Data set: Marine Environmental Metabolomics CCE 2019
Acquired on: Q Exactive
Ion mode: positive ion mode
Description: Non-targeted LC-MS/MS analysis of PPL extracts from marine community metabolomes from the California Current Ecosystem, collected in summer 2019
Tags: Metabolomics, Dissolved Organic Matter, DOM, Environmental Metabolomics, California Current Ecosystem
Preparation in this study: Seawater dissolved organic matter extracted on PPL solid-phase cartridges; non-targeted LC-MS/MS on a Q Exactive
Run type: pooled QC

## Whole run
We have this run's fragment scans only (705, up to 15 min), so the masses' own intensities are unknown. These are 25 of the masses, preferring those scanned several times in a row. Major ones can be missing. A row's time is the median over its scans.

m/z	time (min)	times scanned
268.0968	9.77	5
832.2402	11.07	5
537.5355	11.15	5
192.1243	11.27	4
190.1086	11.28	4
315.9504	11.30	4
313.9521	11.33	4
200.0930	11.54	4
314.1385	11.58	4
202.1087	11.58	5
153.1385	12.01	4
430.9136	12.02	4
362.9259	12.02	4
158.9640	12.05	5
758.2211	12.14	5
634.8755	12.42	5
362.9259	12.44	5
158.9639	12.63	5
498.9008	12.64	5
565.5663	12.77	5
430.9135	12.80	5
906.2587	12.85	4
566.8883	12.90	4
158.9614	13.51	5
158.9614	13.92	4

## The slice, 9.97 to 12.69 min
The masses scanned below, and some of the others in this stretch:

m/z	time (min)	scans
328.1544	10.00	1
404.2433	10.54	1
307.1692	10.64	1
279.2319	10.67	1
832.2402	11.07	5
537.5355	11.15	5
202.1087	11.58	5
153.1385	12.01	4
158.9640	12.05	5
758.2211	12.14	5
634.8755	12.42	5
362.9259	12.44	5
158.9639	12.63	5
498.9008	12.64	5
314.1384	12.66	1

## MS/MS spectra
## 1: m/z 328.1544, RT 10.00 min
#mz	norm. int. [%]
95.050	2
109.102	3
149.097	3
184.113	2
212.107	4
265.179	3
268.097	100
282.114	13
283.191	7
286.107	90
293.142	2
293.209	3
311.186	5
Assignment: C19H22NO4+; most likely C19H21NO4 as [M+H]+. No structure assigned.
Assigned peaks:
- 268.097 C16H14NO3+ (C3H8O lost)
- 282.114 C17H16NO3+ (C2H6O lost)
- 286.107 C16H16NO4+ (C3H6 lost)
Ranked candidates for C19H21NO4 [M+H]+:
- CC(C)OC(=O)c1cc2cc3c4c(c2oc1=O)CCCN4CCC3: 46%
- CCCOC(=O)c1cc2cc3c4c(c2oc1=O)CCCN4CCC3 (in silico): 3%
- not listed: 51%

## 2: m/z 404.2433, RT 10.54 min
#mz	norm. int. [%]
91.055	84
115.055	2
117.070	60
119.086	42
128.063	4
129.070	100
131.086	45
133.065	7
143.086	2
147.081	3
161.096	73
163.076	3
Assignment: Tentative composition C23H34NO5+.
Assigned peaks:
- 91.055 C7H7+
- 117.070 C9H9+
- 119.086 C9H11+
- 129.070 C10H9+
- 131.086 C10H11+
- 133.065 C9H9O+
- 161.096 C11H13O+

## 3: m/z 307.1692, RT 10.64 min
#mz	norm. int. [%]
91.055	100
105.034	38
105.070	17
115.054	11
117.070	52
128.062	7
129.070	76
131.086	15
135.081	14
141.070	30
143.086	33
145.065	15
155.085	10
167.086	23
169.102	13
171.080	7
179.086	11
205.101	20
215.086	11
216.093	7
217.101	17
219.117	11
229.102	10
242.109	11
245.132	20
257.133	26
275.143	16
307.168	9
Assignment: Ion formula C21H23O2+; adduct and structure open.
Assigned peaks:
- 91.055 C7H7+
- 105.034 C7H5O+
- 105.070 C8H9+
- 115.054 C9H7+
- 117.070 C9H9+
- 129.070 C10H9+
- 131.086 C10H11+
- 135.081 C9H11O+
- 141.070 C11H9+
- 143.086 C11H11+
- 145.065 C10H9O+
- 155.085 C12H11+
- 167.086 C13H11+
- 169.102 C13H13+
- 171.080 C12H11O+
- 179.086 C14H11+
- 205.101 C16H13+
- 217.101 C17H13+ (C4H10O2 lost)
- 219.117 C17H15+ (C4H8O2 lost)
- 229.102 C18H13+
- 242.109 C19H14+•
- 245.132 C19H17+ (C2H6O2 lost)
- 257.133 C20H17+
- 275.143 C20H19O+ (CH4O lost)
- 307.168 precursor

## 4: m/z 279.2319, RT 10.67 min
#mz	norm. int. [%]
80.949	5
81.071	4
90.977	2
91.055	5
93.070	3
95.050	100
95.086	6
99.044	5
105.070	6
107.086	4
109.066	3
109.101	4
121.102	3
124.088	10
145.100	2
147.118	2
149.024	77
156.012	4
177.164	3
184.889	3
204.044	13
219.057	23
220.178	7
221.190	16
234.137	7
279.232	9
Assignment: Ion formula C18H31O2+; adduct and structure open.
Assigned peaks:
- 81.071 C6H9+
- 91.055 C7H7+
- 95.050 C6H7O+
- 95.086 C7H11+
- 99.044 C5H7O2+
- 105.070 C8H9+
- 221.190 C15H25O+ (C3H6O lost)
- 279.232 precursor

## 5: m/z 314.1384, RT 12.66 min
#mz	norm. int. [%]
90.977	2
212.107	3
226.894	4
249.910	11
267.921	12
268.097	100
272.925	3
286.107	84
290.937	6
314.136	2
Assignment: [M+H]+ of C18H19NO4: Coumarin 314, CCOC(=O)c1cc2cc3c4c(c2oc1=O)CCCN4CCC3, or an isomer much like it. Likely class: Coumarins and derivatives.
Assigned peaks:
- 268.097 C16H14NO3+ (C2H6O lost)
- 286.107 C16H16NO4+ (C2H4 lost)
- 314.136 precursor
Ranked candidates for C18H19NO4 [M+H]+:
- Coumarin 314, CCOC(=O)c1cc2cc3c4c(c2oc1=O)CCCN4CCC3: 46%
- not listed: 54%

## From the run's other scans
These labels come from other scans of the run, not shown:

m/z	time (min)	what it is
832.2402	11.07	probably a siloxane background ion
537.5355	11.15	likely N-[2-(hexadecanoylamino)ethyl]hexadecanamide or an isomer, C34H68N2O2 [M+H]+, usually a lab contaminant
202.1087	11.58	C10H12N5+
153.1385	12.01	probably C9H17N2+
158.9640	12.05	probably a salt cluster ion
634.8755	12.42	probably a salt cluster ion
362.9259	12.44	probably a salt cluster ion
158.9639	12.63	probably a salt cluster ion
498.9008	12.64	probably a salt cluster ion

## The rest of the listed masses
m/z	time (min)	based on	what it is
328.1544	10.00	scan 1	probably C19H21NO4 [M+H]+
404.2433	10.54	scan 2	tentatively C23H34NO5+
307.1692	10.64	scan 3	C21H23O2+
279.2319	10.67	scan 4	C18H31O2+
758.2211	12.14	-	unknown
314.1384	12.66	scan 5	Coumarin 314 or an isomer, C18H19NO4 [M+H]+, usually a lab contaminant